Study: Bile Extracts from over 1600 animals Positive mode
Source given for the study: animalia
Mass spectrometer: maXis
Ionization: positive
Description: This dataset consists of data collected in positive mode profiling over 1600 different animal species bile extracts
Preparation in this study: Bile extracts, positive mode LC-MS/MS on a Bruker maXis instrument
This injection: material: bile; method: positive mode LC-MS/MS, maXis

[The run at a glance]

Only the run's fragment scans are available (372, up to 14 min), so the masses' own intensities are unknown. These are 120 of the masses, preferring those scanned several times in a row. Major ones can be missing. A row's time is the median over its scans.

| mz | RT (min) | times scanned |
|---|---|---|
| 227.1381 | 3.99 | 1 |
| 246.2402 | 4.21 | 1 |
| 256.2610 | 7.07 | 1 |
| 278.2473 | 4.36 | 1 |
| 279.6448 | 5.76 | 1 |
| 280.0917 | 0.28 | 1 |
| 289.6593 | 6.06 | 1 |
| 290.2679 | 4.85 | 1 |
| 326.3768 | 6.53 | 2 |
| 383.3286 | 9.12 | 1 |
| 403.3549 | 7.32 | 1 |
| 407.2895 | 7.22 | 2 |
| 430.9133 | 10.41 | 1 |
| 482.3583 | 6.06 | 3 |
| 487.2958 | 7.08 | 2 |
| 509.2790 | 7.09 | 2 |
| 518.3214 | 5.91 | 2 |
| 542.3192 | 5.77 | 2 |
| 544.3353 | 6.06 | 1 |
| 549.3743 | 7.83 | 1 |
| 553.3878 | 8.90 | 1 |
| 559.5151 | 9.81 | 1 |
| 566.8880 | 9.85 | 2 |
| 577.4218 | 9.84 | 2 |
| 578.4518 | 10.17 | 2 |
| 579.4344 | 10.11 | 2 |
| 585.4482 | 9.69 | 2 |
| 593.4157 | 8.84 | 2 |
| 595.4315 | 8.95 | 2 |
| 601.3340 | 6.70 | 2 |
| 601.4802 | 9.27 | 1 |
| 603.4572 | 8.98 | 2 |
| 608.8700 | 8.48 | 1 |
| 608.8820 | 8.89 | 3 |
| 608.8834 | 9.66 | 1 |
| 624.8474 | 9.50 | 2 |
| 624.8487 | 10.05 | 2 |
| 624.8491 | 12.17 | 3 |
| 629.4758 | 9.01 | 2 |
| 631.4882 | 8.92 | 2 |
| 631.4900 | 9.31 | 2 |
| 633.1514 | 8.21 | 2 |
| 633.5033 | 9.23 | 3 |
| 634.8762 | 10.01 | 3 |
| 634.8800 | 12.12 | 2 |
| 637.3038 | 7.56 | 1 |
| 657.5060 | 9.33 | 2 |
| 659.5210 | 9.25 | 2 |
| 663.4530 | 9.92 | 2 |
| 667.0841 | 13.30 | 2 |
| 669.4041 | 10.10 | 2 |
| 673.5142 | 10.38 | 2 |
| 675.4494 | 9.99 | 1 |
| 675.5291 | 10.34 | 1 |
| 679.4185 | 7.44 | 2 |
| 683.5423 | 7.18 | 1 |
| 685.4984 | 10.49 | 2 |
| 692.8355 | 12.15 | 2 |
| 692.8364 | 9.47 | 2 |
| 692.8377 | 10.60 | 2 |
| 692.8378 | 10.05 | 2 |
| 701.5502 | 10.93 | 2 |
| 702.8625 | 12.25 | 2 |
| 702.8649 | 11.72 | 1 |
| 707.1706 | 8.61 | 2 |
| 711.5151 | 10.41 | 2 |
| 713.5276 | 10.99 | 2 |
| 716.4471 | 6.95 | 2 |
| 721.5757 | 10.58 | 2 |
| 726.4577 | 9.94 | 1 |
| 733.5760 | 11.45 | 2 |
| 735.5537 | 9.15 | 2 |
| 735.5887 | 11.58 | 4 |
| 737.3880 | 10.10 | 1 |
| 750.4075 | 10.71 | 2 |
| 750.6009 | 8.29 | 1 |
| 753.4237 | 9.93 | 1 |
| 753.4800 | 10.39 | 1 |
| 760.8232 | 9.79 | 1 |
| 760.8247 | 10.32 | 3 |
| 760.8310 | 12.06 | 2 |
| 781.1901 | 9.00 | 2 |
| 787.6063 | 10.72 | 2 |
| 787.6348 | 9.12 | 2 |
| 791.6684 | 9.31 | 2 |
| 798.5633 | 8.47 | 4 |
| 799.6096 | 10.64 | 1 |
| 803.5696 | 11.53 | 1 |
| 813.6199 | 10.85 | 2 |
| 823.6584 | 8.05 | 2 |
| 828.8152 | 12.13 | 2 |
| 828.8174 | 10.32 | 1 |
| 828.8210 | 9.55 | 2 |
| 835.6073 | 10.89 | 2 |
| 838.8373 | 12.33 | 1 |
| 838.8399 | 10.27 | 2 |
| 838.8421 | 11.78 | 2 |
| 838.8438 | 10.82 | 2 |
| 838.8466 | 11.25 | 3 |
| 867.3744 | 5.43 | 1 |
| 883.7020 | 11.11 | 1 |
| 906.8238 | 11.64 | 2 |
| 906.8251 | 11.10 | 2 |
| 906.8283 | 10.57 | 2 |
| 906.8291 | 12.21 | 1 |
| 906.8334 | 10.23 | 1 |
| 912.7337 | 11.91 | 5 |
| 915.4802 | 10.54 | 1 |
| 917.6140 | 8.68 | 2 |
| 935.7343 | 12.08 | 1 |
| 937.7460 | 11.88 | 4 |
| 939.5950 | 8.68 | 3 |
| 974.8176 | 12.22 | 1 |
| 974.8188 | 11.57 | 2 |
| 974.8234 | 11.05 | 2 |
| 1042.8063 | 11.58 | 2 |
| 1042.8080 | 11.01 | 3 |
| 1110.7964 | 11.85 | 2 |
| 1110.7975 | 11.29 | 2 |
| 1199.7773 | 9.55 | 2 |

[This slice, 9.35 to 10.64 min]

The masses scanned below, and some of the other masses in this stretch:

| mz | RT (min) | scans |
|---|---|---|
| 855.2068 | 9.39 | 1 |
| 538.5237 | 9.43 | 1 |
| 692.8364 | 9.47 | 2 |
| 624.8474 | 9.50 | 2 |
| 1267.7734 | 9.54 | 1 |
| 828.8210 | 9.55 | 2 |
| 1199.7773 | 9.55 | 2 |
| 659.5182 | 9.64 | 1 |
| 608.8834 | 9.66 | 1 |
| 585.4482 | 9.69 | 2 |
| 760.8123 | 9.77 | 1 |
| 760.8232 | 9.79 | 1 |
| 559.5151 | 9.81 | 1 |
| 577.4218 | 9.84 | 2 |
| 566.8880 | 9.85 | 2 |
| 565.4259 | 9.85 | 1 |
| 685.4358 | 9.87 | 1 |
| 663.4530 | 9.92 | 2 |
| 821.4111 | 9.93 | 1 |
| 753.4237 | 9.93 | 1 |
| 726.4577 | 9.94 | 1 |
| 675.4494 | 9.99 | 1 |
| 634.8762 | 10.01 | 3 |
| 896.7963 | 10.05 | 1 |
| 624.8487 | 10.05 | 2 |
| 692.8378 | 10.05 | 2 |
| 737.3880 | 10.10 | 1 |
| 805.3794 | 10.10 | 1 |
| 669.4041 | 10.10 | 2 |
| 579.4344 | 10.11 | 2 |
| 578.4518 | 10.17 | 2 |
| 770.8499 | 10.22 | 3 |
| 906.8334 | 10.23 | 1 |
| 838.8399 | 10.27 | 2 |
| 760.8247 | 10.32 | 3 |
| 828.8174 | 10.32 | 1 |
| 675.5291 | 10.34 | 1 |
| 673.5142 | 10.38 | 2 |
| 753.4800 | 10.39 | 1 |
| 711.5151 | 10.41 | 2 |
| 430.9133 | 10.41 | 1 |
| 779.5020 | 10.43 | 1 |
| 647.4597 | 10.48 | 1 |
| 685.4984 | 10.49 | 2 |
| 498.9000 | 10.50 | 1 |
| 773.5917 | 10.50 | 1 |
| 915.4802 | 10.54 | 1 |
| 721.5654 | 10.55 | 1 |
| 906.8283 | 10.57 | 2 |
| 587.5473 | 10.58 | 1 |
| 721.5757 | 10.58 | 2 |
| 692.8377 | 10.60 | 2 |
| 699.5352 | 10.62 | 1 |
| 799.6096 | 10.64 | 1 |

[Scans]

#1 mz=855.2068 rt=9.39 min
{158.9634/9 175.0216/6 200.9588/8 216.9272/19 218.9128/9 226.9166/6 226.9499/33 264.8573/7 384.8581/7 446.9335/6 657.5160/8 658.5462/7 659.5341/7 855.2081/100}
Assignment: Ion formula probably C42H40NaO18+. This scan alone may not settle the call.

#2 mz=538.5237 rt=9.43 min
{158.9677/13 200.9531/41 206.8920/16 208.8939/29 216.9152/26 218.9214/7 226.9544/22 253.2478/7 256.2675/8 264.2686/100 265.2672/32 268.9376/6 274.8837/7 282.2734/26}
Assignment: Composition C34H68NO3+; not identified further. This scan alone may not settle the call. Much of the strong signal is not assigned to this ion.

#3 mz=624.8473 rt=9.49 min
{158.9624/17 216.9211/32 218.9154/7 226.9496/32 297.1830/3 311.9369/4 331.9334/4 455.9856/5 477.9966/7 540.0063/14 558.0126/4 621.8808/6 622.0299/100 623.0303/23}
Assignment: Reads as inorganic or metal-containing ion. This scan alone may not settle the call.

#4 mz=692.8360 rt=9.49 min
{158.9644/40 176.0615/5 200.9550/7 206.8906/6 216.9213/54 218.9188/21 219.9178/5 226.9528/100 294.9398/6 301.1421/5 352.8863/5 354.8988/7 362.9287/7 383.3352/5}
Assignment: Reads as inorganic or metal-containing ion.

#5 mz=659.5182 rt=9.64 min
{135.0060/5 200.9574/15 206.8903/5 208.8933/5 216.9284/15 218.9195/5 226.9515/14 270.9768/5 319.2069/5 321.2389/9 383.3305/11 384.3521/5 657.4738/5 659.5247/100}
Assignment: Ion formula probably C39H72NaO6+. This scan alone may not settle the call.

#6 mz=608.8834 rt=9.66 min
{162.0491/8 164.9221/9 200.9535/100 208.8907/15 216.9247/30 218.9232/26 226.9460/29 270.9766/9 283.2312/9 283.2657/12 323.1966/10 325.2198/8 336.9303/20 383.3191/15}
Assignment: Reads as inorganic or metal-containing ion. This scan alone may not settle the call.

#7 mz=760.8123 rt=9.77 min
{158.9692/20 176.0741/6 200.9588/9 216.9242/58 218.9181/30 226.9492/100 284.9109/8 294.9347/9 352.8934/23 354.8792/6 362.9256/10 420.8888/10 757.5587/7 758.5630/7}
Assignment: Reads as salt cluster ion (C10H10O20ClNa12+).

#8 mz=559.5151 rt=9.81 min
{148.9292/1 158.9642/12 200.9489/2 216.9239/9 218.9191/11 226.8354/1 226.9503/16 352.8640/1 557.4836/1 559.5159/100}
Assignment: Reads as inorganic or metal-containing ion.

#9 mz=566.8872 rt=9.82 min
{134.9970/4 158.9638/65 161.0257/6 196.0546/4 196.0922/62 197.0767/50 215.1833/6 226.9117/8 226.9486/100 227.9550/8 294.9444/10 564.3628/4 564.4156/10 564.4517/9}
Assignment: Reads as salt cluster ion. This scan alone may not settle the call.

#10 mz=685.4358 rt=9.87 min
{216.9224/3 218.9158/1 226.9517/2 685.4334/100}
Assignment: Composition C42H63NaO4P+; not identified further. This ion alone may not settle the call.

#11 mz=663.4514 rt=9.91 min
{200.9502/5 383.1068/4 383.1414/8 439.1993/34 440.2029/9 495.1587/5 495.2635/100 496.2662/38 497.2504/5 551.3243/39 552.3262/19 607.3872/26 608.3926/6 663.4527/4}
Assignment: [M+H]+ of C42H63O4P, probably Tris(2,4-di-tert-butylphenyl)phosphate, CC(C)(C)c1ccc(OP(=O)(Oc2ccc(C(C)(C)C)cc2C(C)(C)C)Oc2ccc(C(C)(C)C)cc2C(C)(C)C)c(C(C)(C)C)c1.
Ranked candidates for C42H63O4P [M+H]+: 0.82 Tris(2,4-di-tert-butylphenyl)phosphate, CC(C)(C)c1ccc(OP(=O)(Oc2ccc(C(C)(C)C)cc2C(C)(C)C)Oc2ccc(C(C)(C)C)cc2C(C)(C)C)c(C(C)(C)C)c1 | 0.18 something else
Fragment ions: 663.4527 C42H64O4P+ (precursor) | 607.3872 C38H56O4P+ | 551.3243 C34H48O4P+ | 495.2635 C30H40O4P+ | 439.1993 C26H32O4P+ | 383.1414 C22H24O4P+

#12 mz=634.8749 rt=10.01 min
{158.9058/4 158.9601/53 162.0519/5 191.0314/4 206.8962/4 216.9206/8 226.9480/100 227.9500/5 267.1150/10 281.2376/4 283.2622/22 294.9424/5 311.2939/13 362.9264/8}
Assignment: Reads as salt cluster ion.

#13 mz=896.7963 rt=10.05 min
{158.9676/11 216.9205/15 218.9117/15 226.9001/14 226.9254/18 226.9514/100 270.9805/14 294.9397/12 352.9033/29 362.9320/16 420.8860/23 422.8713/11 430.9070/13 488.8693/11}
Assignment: Reads as salt cluster ion (C12H12O24ClNa14+). This scan alone may not settle the call.

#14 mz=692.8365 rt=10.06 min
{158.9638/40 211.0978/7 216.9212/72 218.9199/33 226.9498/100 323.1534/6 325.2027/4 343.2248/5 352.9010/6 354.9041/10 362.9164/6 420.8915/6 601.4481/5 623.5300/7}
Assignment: Reads as inorganic or metal-containing ion.

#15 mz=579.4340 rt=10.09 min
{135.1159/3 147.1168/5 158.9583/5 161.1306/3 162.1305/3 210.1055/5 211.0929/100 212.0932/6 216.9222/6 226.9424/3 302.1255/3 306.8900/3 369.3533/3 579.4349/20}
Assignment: Tentatively CC(C)CCCC(C)C1CCC2C3CC=C4CC(OC(=O)CCCCCCCC(=O)O)CCC4(C)C3CCC12C or a related isomer (C36H60O4, [M+Na]+).
Ranked candidates for C36H60O4 [M+Na]+: 0.46 CC(C)CCCC(C)C1CCC2C3CC=C4CC(OC(=O)CCCCCCCC(=O)O)CCC4(C)C3CCC12C | 0.06 COC(=O)CC(CC(C)C)C(=O)OC1CCC2(C)C(=CCC3C2CCC2(C)C(C(C)CCCC(C)C)CCC32)C1 | 0.48 something else
Fragment ions: 579.4349 C36H60NaO4+ (precursor) | 211.0929 C9H16NaO4+ | 147.1168 C11H15+

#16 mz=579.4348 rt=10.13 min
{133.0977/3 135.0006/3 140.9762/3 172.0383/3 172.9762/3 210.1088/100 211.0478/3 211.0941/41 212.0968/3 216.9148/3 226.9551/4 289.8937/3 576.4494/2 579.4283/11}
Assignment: Ion formula probably C36H60NaO4+. This scan alone may not settle the call. Much of the strong signal is not assigned to this ion.

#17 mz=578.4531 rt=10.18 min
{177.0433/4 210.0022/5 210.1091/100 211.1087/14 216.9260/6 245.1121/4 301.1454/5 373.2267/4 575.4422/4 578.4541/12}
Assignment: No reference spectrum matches. Candidate ion formulas, none certain: C31H65NO6P+ 0.33.

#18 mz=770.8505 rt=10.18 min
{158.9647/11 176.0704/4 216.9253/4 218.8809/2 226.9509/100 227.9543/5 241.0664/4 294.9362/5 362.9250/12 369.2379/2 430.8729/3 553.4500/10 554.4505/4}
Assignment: Reads as salt cluster ion.

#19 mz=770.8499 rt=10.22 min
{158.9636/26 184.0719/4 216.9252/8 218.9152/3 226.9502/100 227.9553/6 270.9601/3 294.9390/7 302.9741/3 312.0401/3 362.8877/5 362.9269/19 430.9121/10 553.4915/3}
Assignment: Reads as salt cluster ion.

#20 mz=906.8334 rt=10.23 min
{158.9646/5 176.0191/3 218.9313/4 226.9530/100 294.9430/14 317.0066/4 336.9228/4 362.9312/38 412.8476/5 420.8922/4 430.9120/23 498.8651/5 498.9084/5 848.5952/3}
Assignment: Reads as salt cluster ion (C13H9O22F6Na12+). This scan alone may not settle the call.

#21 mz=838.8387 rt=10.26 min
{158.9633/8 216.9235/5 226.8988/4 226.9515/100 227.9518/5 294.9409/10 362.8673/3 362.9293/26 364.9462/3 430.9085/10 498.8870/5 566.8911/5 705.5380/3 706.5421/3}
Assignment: Reads as salt cluster ion.

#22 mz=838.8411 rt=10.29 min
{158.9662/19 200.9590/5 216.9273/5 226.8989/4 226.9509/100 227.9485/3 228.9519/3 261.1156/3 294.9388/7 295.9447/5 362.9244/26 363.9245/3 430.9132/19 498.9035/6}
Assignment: Reads as salt cluster ion.

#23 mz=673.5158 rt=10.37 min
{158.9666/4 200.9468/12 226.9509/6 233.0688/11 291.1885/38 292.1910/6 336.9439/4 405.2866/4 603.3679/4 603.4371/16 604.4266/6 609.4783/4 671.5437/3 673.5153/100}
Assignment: Ion formula probably C40H74KO5+. This ion alone may not settle the call.

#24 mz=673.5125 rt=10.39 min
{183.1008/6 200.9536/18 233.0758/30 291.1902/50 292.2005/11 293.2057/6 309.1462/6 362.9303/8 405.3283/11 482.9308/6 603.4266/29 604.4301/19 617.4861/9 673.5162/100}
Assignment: Ion formula probably C40H74KO5+. This ion alone may not settle the call. Much of the strong signal is not assigned to this ion.

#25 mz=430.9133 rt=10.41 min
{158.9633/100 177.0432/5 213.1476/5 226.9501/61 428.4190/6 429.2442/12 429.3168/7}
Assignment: Reads as salt cluster ion.

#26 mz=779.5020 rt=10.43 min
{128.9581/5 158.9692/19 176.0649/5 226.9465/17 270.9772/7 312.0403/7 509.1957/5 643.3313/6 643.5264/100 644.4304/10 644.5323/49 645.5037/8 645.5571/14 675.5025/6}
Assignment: Ion formula probably C42H77KO8P+. This ion alone may not settle the call.
Fragment ions: 128.9581 C2H2KO4+

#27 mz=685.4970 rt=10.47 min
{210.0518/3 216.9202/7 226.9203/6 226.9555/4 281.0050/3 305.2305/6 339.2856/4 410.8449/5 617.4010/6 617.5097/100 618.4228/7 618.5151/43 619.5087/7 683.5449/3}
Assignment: Reads as inorganic or metal-containing ion. This scan alone may not settle the call.

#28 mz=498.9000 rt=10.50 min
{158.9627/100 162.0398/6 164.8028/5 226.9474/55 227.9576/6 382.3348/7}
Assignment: Reads as salt cluster ion.

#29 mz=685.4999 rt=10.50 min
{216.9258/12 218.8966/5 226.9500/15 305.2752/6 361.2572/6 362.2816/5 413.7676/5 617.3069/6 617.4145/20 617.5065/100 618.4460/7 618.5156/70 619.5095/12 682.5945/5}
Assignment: Reads as inorganic or metal-containing ion. This scan alone may not settle the call.

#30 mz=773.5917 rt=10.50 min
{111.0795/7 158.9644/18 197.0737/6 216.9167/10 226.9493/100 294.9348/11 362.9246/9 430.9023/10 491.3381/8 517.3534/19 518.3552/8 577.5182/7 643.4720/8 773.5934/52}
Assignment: Ion formula probably C43H83NO8P+. The selected precursor is its M+1 isotope peak.

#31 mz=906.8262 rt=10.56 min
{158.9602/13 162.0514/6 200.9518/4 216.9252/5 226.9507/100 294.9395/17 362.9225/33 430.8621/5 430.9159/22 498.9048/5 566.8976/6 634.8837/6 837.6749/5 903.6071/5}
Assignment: Reads as salt cluster ion. This scan alone may not settle the call.

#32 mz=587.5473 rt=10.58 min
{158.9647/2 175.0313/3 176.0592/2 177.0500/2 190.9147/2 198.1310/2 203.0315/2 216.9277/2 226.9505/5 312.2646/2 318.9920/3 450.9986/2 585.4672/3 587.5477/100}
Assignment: Reads as inorganic or metal-containing ion. This scan alone may not settle the call.

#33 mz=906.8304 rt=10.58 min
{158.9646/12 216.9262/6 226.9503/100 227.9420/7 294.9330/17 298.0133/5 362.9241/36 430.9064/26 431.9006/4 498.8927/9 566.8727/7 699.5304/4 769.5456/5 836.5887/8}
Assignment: Reads as salt cluster ion. This scan alone may not settle the call.

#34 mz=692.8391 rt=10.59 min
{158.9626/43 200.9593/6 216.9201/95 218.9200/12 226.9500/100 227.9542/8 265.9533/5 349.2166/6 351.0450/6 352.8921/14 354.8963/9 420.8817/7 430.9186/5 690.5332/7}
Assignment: Reads as inorganic or metal-containing ion.

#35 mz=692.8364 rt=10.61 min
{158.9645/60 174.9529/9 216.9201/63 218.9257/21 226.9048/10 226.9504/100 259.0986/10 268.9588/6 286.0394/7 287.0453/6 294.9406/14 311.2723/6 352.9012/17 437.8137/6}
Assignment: Reads as inorganic or metal-containing ion.

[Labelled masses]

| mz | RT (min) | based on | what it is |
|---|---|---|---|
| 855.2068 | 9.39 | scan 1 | tentatively C42H40NaO18+ |
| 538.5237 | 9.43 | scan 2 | probably C34H68NO3+ (the spectrum may be mixed) |
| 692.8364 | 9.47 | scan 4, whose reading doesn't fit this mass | unassigned |
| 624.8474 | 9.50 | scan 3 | probably an inorganic or metal-containing ion |
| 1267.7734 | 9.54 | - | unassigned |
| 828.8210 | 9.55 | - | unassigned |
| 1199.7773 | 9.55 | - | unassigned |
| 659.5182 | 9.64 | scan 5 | tentatively C39H72NaO6+ |
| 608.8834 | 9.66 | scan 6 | probably an inorganic or metal-containing ion |
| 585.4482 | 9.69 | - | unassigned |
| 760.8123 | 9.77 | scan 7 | probably a salt cluster ion |
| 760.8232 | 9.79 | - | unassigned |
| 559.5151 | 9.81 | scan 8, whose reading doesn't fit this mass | unassigned |
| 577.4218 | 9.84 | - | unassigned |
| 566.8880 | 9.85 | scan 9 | probably a salt cluster ion |
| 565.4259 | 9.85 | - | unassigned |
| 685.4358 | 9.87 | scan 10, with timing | probably [M+Na]+ of the molecule that gives 663.4530 (likely Tris(2,4-di-tert-butylphenyl)phosphate), usually a lab contaminant |
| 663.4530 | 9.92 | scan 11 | likely Tris(2,4-di-tert-butylphenyl)phosphate, C42H63O4P [M+H]+, usually a lab contaminant |
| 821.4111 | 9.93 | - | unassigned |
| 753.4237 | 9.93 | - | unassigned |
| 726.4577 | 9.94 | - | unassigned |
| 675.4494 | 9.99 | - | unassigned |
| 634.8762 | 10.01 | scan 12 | probably a salt cluster ion |
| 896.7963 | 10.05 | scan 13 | probably a salt cluster ion |
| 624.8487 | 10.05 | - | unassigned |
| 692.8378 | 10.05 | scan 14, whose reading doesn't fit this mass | unassigned |
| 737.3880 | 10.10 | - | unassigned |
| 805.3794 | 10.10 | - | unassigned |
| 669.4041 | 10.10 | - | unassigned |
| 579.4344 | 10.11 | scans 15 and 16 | tentatively CC(C)CCCC(C)C1CCC2C3CC=C4CC(OC(=O)CCCCCCCC(=O)O)CCC4(C)C3CCC12C or an isomer, C36H60O4 [M+Na]+ |
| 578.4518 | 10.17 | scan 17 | unassigned |
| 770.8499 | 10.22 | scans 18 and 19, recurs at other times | probably a salt cluster ion (perhaps background, or a peak's tail) |
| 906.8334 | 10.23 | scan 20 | probably a salt cluster ion |
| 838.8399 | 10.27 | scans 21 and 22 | probably a salt cluster ion |
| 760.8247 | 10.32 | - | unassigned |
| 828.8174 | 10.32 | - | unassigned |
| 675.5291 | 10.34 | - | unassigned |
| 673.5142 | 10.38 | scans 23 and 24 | tentatively C40H74KO5+ |
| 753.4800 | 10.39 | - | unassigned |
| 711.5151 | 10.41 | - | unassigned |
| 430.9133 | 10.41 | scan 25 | probably a salt cluster ion |
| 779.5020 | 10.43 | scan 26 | tentatively C42H77KO8P+ |
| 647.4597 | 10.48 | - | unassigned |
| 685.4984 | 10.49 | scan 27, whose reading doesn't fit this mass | unassigned |
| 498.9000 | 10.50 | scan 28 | probably a salt cluster ion |
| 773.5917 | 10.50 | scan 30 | perhaps an isotope peak of C43H83NO8P+ |
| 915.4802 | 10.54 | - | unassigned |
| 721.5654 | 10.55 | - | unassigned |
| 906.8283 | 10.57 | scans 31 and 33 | probably a salt cluster ion |
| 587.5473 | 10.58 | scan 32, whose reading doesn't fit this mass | unassigned |
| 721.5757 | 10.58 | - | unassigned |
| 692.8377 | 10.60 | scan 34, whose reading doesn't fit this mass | unassigned |
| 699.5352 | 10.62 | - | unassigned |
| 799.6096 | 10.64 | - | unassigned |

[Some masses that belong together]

- At 9.92 min, 2 masses probably come from one molecule, likely Tris(2,4-di-tert-butylphenyl)phosphate (C42H63O4P), usually a lab contaminant: 663.4530 [M+H]+ and 685.4358 [M+Na]+.